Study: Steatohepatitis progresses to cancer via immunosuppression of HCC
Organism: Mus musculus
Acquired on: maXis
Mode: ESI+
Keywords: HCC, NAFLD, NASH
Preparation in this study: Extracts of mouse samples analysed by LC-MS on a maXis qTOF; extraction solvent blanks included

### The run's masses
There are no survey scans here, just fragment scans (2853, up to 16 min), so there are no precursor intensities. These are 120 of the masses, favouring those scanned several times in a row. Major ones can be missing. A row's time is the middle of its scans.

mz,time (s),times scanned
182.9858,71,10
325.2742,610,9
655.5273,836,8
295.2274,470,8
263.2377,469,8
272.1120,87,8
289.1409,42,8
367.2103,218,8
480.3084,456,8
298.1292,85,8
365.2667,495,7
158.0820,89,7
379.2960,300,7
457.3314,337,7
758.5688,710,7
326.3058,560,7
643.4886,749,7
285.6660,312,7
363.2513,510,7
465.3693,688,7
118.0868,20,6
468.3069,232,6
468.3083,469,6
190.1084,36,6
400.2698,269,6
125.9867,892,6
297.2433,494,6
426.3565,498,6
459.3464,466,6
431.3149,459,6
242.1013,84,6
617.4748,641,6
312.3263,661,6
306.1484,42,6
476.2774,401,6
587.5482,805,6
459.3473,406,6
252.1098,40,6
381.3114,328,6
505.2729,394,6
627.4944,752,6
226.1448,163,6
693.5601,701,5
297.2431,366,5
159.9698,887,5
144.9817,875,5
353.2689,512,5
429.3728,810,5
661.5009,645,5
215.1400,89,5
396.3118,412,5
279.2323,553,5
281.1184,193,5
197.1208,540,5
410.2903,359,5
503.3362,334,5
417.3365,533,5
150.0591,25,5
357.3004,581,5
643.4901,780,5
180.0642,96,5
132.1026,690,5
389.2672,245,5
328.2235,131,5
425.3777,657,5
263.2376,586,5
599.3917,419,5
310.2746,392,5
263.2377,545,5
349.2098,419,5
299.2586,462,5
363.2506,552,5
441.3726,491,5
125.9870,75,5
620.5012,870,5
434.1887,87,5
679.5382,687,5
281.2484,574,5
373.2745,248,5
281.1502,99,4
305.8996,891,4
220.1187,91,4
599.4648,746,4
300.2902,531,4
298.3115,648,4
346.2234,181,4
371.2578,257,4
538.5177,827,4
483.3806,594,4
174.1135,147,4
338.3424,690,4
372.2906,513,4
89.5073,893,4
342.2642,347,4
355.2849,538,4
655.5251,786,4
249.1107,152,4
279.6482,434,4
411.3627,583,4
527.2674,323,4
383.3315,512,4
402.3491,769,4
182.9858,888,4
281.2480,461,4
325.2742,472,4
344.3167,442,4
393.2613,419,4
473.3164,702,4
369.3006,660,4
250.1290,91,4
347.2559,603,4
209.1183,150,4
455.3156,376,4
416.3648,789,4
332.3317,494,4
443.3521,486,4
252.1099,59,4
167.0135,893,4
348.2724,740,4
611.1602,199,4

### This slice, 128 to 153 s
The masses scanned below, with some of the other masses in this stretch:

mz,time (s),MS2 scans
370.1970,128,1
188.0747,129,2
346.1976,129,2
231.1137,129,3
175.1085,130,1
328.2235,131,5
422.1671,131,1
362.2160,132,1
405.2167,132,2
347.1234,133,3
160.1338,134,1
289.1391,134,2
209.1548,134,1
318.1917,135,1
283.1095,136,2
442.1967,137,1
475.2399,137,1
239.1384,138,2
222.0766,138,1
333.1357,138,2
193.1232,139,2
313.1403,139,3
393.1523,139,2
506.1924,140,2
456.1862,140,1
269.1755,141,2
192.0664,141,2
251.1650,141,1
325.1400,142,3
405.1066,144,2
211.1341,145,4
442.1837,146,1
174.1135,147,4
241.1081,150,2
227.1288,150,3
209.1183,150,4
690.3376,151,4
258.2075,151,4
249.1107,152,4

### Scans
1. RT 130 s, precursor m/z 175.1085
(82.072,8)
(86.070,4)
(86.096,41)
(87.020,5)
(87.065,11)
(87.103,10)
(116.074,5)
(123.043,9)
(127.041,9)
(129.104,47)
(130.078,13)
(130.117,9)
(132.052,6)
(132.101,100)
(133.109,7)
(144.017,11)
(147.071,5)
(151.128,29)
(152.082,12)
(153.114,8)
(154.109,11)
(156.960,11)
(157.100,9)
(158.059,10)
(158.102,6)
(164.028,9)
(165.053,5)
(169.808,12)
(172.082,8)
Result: C7H15N2O3+; most likely C7H14N2O3 as [M+H]+. No structure assigned.

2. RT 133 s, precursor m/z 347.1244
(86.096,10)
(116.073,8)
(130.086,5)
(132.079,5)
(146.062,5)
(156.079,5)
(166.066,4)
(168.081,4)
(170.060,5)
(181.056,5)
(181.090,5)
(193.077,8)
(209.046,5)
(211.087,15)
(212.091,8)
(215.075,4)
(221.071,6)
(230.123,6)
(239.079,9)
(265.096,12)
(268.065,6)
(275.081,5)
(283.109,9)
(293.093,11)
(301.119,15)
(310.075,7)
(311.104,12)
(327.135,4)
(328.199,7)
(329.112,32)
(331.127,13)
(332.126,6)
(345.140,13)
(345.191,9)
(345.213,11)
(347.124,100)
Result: Ion formula C17H19N2O6+; adduct and structure open.
Assigned peaks: 347.124 C17H19N2O6+ precursor; 329.112 C17H17N2O5+ loss of H2O; 311.104 C17H15N2O4+ loss of 2 H2O; 301.119 C16H17N2O4+ loss of CH2O2; 293.093 C17H13N2O3+ loss of 3 H2O; 283.109 C16H15N2O3+ loss of CH2O2 + H2O; 275.081 C17H11N2O2+; 265.096 C13H15NO5+•; 239.079 C11H13NO5+•; 221.071 C14H9N2O+; 212.091 C10H14NO4+; 211.087 C13H11N2O+; 209.046 C10H9O5+; 193.077 C13H9N2+; 170.060 C11H8NO+; 168.081 C12H10N+; 166.066 C12H8N+; 130.086 C6H12NO2+; 86.096 C5H12N+
Chance of each structure for C17H18N2O6 [M+H]+: Nifedipine, COC(=O)C1=C(C)NC(C)=C(C(=O)OC)C1c1ccccc1[N+](=O)[O-]: 25%; not listed: 75%

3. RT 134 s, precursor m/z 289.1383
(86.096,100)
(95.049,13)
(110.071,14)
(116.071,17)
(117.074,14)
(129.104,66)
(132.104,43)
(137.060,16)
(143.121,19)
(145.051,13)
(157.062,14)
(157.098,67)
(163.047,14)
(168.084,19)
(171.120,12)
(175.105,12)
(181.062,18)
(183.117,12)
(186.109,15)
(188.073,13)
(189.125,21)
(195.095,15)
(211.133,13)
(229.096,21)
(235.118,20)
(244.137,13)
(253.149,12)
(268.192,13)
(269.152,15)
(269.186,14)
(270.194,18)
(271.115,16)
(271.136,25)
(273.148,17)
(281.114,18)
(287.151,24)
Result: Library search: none. No confident formula. By mass alone: 129.104 C6H13N2O+, 116.071 C5H10NO2+, 110.071 C5H8N3+, 86.096 C5H12N+. Possible markers: 86.096 (leucine or isoleucine immonium).

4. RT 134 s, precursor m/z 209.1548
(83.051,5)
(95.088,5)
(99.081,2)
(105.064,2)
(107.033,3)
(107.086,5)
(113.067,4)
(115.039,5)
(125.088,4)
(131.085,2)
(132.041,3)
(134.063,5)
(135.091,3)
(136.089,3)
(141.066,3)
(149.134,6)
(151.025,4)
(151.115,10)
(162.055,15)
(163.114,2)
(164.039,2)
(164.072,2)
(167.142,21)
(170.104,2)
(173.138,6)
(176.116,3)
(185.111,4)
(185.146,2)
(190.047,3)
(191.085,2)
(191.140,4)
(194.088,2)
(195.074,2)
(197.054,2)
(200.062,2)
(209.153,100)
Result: Tentative composition C13H21O2+. A better scan would help confirm this.

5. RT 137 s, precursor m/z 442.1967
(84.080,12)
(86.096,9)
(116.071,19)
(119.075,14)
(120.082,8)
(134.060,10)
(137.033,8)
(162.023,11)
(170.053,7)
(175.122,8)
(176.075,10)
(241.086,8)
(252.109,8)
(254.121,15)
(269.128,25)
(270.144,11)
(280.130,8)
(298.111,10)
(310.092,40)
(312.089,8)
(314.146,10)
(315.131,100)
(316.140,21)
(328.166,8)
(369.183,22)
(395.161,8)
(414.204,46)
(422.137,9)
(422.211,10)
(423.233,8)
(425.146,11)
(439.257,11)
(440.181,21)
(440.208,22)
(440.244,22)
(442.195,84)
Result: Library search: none. No confident formula. Losses from the precursor: CO to 414.204. By mass alone: 120.082 C8H10N+, 116.071 C5H10NO2+, 86.096 C5H12N+, 84.080 C5H10N+.

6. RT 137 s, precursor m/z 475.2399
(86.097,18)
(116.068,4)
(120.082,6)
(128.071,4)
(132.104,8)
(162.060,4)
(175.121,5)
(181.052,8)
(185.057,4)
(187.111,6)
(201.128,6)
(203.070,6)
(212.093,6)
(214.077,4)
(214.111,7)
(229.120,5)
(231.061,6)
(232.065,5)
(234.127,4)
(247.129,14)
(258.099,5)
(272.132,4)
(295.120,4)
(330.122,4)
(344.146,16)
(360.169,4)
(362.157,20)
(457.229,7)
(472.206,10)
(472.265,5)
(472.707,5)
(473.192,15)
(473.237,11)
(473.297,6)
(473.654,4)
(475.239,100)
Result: Tentative composition C20H35N4O9+.
Assigned peaks: 475.239 C20H35N4O9+ precursor; 457.229 C20H33N4O8+ loss of H2O; 362.157 C14H24N3O8+; 360.169 C19H24N2O5+•; 344.146 C14H22N3O7+; 330.122 C17H18N2O5+•; 295.120 C15H19O6+; 258.099 C11H16NO6+; 247.129 C10H19N2O5+; 234.127 C17H16N+; 231.061 C8H11N2O6+; 229.120 C10H17N2O4+; 214.111 C13H14N2O+•; 214.077 C17H10+•; 212.093 C10H14NO4+; 203.070 C12H11O3+; 201.128 C14H17O+; 187.111 C11H13N3+•; 185.057 C7H9N2O4+; 128.071 C6H10NO2+; 86.097 C5H12N+

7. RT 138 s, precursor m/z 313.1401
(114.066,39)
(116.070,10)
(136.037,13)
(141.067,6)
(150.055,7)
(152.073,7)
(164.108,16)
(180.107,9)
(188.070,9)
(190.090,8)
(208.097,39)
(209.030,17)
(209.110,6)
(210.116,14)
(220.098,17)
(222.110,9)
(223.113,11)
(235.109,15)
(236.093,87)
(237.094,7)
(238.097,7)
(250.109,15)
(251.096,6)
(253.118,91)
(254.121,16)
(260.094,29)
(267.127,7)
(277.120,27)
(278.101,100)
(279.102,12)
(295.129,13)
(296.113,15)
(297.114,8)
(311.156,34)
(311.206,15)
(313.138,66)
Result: Tentative composition C14H21N2O6+.
Assigned peaks: 313.138 C14H21N2O6+ precursor; 296.113 C14H18NO6+ loss of NH3; 295.129 C14H19N2O5+ loss of H2O; 278.101 C14H16NO5+ loss of H2O + NH3; 277.120 C14H17N2O4+ loss of 2 H2O; 260.094 C14H14NO4+ loss of 2 H2O + NH3; 253.118 C12H17N2O4+ loss of C2H4O2; 250.109 C13H16NO4+ loss of CH5NO2; 236.093 C12H14NO4+ loss of C2H7NO2; 235.109 C12H15N2O3+ loss of C2H6O3; 220.098 C12H14NO3+ loss of C2H7NO3; 208.097 C11H14NO3+; 188.070 C11H10NO2+; 164.108 C10H14NO+; 150.055 C8H8NO2+

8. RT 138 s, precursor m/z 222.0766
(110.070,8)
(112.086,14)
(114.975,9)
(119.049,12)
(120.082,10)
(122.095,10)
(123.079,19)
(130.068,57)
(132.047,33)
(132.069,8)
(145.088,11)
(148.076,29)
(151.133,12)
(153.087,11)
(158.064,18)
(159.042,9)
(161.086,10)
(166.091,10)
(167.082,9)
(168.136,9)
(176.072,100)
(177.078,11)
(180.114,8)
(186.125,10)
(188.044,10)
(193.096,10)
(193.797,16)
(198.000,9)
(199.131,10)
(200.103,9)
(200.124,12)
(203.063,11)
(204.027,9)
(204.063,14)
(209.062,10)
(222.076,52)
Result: Ion formula C11H12NO4+; adduct and structure open.

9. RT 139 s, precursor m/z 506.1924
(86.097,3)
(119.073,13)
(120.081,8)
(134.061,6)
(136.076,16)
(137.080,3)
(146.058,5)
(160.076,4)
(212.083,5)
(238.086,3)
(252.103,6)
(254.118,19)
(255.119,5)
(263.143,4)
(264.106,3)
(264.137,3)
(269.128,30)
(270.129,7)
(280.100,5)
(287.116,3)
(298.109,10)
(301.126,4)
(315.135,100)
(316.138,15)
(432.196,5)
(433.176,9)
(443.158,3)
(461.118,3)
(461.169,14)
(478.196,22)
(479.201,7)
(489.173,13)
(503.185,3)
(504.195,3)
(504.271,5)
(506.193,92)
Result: C27H28N3O7+; most likely C27H27N3O7 as [M+H]+. No structure assigned.
Assigned peaks: 506.193 C27H28N3O7+ precursor; 478.196 C26H28N3O6+ loss of CO; 433.176 C25H25N2O5+ loss of C2H3NO2; 315.135 C17H19N2O4+; 298.109 C17H16NO4+; 269.128 C16H17N2O2+; 254.118 C16H16NO2+; 252.103 C16H14NO2+; 212.083 C12H10N3O+; 136.076 C8H10NO+; 134.061 C8H8NO+; 120.081 C8H10N+; 119.073 C8H9N+•
Chance of each structure for C27H27N3O7 [M+H]+: NC1Cc2ccc(O)c(c2)Oc2ccc(cc2)CC(C(=O)O)NC(=O)C(Cc2ccc(O)cc2)NC1=O (in silico): 14%; NC1Cc2ccc(cc2)Oc2cc(ccc2O)CC(C(=O)O)N=C(O)C(Cc2ccc(O)cc2)N=C1O (in silico): 3%; not listed: 83%

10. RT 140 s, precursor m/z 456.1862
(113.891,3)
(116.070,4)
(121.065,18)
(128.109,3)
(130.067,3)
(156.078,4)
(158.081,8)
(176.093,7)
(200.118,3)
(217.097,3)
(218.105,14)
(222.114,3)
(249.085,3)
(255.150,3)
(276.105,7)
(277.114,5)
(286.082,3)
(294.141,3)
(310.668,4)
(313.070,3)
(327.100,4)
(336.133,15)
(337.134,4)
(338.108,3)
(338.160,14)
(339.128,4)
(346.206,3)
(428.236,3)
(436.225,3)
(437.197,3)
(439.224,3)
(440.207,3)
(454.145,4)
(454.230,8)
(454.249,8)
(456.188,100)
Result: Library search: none. No confident formula. By mass alone: 121.065 C8H9O+, 116.070 C5H10NO2+.

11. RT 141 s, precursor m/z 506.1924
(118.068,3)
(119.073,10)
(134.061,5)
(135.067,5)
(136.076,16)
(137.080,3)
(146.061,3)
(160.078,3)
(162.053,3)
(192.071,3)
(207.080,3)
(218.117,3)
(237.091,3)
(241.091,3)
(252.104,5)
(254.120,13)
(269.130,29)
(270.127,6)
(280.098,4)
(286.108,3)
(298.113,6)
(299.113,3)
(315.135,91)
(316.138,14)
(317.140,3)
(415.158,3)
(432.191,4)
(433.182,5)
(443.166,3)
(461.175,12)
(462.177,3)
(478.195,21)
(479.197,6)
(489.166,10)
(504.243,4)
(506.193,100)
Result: C27H28N3O7+; most likely C27H27N3O7 as [M+H]+. No structure assigned. Class: Carboxylic acids and derivatives.
Assigned peaks: 506.193 C27H28N3O7+ precursor; 489.166 C27H25N2O7+ loss of NH3; 432.191 C25H26N3O4+ loss of C2H2O3; 315.135 C17H19N2O4+; 280.098 C17H14NO3+; 270.127 C20H16N+; 269.130 C16H17N2O2+; 254.120 C16H16NO2+; 252.104 C16H14NO2+; 136.076 C8H10NO+; 134.061 C8H8NO+; 119.073 C8H9N+•
Chance of each structure for C27H27N3O7 [M+H]+: NC1Cc2ccc(O)c(c2)Oc2ccc(cc2)CC(C(=O)O)NC(=O)C(Cc2ccc(O)cc2)NC1=O (in silico): 14%; NC1Cc2ccc(cc2)Oc2cc(ccc2O)CC(C(=O)O)N=C(O)C(Cc2ccc(O)cc2)N=C1O (in silico): 3%; not listed: 83%

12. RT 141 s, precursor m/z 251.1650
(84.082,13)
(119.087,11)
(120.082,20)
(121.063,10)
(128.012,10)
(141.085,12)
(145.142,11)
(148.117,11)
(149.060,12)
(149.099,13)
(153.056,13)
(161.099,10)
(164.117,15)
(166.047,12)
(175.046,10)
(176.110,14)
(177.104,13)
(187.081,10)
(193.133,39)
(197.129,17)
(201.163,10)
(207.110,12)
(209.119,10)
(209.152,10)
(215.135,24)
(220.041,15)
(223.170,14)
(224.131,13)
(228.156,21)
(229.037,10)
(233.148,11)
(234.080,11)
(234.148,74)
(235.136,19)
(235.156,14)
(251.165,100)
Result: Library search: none. No confident formula. Losses from the precursor: CO to 223.170, C3H6 to 209.119. By mass alone: 153.056 C8H9O3+, 84.082 C5H10N+. Possible markers: 84.082 (lysine or pipecolate immonium).

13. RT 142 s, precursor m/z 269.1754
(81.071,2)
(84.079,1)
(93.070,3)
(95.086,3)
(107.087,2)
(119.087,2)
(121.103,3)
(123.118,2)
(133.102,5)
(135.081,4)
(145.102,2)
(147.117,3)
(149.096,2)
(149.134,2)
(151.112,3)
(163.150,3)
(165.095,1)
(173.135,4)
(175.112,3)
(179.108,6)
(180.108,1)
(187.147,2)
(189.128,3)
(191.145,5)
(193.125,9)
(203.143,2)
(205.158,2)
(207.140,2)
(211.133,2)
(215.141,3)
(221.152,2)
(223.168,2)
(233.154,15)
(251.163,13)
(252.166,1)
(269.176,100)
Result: Ion formula C15H25O4+; adduct and structure open.
Assigned peaks: 269.176 C15H25O4+ precursor; 251.163 C15H23O3+ loss of H2O; 233.154 C15H21O2+ loss of 2 H2O; 211.133 C12H19O3+ loss of C3H6O; 205.158 C14H21O+ loss of CH2O2 + H2O; 203.143 C14H19O+; 189.128 C13H17O+; 179.108 C11H15O2+ loss of C4H10O2; 175.112 C12H15O+; 151.112 C10H15O+; 149.096 C10H13O+; 147.117 C11H15+; 145.102 C11H13+; 135.081 C9H11O+; 133.102 C10H13+; 123.118 C9H15+; 119.087 C9H11+; 95.086 C7H11+; 93.070 C7H9+; 81.071 C6H9+

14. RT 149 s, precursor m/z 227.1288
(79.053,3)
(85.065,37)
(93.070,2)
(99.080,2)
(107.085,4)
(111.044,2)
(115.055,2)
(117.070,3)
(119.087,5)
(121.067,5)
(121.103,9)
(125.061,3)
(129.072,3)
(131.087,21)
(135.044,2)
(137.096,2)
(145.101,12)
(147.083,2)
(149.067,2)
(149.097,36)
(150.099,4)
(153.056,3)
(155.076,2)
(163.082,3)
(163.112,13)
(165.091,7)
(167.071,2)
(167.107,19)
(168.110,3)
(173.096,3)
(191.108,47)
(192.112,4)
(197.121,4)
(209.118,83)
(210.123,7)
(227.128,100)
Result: C12H18O4, [M+H]+: 12-hydroxyjasmonic acid or an isomer (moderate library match). O=C(O)CC1CCC(=O)C1CC=CCCO.
Assigned peaks: 227.128 C12H19O4+ precursor; 209.118 C12H17O3+ loss of H2O; 191.108 C12H15O2+ loss of 2 H2O; 173.096 C12H13O+ loss of 3 H2O; 167.107 C10H15O2+ loss of C2H4O2; 165.091 C10H13O2+ loss of C2H6O2; 163.112 C11H15O+ loss of CH2O2 + H2O; 149.097 C10H13O+ loss of C2H6O3; 145.101 C11H13+; 137.096 C9H13O+ loss of C3H6O3; 131.087 C10H11+; 111.044 C6H7O2+; 93.070 C7H9+; 85.065 C5H9O+; 79.053 C6H7+

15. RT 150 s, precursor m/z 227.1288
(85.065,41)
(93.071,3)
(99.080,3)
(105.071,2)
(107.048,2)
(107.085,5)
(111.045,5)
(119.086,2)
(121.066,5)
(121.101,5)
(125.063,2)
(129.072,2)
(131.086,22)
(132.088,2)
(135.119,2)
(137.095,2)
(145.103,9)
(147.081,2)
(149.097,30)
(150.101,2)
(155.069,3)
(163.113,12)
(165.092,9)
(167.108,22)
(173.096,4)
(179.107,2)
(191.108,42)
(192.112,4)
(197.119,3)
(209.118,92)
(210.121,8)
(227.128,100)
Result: C12H18O4, [M+H]+: 12-hydroxyjasmonic acid or an isomer (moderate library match). O=C(O)CC1CCC(=O)C1CC=CCCO.
Assigned peaks: 227.128 C12H19O4+ precursor; 209.118 C12H17O3+ loss of H2O; 191.108 C12H15O2+ loss of 2 H2O; 173.096 C12H13O+ loss of 3 H2O; 167.108 C10H15O2+ loss of C2H4O2; 165.092 C10H13O2+ loss of C2H6O2; 163.113 C11H15O+ loss of CH2O2 + H2O; 149.097 C10H13O+ loss of C2H6O3; 147.081 C10H11O+; 131.086 C10H11+; 119.086 C9H11+; 111.045 C6H7O2+; 105.071 C8H9+; 93.071 C7H9+; 85.065 C5H9O+

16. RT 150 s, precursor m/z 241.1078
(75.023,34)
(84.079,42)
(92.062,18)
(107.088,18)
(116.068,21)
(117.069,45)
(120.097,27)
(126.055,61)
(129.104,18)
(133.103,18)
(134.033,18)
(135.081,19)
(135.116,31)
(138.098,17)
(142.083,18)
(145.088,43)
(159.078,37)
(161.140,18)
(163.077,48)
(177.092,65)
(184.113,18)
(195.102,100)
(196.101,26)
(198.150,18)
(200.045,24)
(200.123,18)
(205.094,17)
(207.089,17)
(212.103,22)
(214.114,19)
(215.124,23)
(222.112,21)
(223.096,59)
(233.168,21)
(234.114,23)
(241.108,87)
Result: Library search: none. No confident formula. Losses from the precursor: CH2O2 to 195.102, CH2O2 + H2O to 177.092. By mass alone: 161.140 C6H17N4O+.

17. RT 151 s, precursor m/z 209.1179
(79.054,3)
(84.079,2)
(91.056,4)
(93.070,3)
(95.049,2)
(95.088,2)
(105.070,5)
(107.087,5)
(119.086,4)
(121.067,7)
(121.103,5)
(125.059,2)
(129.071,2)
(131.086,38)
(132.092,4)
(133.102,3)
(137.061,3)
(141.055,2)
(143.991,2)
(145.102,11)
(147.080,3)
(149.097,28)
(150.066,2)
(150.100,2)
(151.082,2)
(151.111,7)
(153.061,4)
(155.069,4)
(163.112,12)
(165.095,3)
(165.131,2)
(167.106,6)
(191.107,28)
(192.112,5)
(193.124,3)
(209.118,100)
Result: Elutes with scan 14, and the two masses fit one molecule, C12H18O4, as [M+H]+ there and [M+H-H2O]+ here. So this ion is probably C12H17O3+.
Assigned peaks: 209.118 C12H17O3+ precursor; 191.107 C12H15O2+ loss of H2O; 167.106 C10H15O2+ loss of C2H2O; 163.112 C11H15O+ loss of CH2O2; 149.097 C10H13O+ loss of C2H4O2; 147.080 C10H11O+ loss of C2H6O2; 145.102 C11H13+ loss of CH2O2 + H2O; 141.055 C7H9O3+ loss of C5H8; 137.061 C8H9O2+ loss of C4H8O; 133.102 C10H13+ loss of C2H4O3; 131.086 C10H11+ loss of C2H6O3; 129.071 C10H9+; 125.059 C7H9O2+ loss of C5H8O; 119.086 C9H11+ loss of C3H6O3; 105.070 C8H9+; 95.049 C6H7O+; 93.070 C7H9+; 79.054 C6H7+

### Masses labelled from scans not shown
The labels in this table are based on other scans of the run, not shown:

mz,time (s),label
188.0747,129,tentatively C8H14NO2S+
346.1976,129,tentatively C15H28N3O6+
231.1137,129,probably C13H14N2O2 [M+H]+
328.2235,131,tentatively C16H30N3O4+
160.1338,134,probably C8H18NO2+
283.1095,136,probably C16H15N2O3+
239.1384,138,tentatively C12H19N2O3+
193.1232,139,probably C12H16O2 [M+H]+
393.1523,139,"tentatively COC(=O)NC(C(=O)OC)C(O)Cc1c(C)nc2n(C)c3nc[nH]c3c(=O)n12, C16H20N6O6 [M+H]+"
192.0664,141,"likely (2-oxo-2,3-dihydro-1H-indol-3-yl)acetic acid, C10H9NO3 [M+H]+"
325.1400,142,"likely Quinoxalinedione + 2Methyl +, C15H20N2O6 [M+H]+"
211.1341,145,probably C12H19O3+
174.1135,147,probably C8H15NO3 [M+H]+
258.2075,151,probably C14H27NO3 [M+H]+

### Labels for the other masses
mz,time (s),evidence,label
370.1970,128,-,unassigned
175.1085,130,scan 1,probably C7H14N2O3 [M+H]+
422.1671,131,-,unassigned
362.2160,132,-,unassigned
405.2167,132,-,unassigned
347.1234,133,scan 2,C17H19N2O6+
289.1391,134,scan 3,unassigned
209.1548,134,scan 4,tentatively C13H21O2+
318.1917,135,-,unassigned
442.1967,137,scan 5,unassigned
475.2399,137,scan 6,tentatively C20H35N4O9+
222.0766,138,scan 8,probably C11H12NO4+
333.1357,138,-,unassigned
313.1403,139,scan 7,tentatively C14H21N2O6+
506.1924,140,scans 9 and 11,probably C27H27N3O7 [M+H]+
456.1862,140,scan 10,unassigned
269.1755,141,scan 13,C15H25O4+
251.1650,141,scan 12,unassigned
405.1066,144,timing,"probably [2M+Na]+ of the molecule that gives 192.0664 (likely (2-oxo-2,3-dihydro-1H-indol-3-yl)acetic acid)"
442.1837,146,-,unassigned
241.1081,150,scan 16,unassigned
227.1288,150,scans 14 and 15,"tentatively 12-hydroxyjasmonic acid or an isomer, C12H18O4 [M+H]+"
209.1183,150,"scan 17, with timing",probably [M+H-H2O]+ of the molecule that gives 227.1288 (tentatively 12-hydroxyjasmonic acid or an isomer)
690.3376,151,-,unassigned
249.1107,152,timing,probably [M+Na]+ of the molecule that gives 227.1288 (tentatively 12-hydroxyjasmonic acid or an isomer)

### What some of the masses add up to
- At 141 s, 2 masses probably come from one molecule, likely (2-oxo-2,3-dihydro-1H-indol-3-yl)acetic acid (C10H9NO3): 192.0664 [M+H]+ and 405.1066 [2M+Na]+.
- At 150 s, 3 masses probably come from one molecule, tentatively 12-hydroxyjasmonic acid or an isomer (C12H18O4): 227.1288 [M+H]+, 249.1107 [M+Na]+ and 209.1183 [M+H-H2O]+.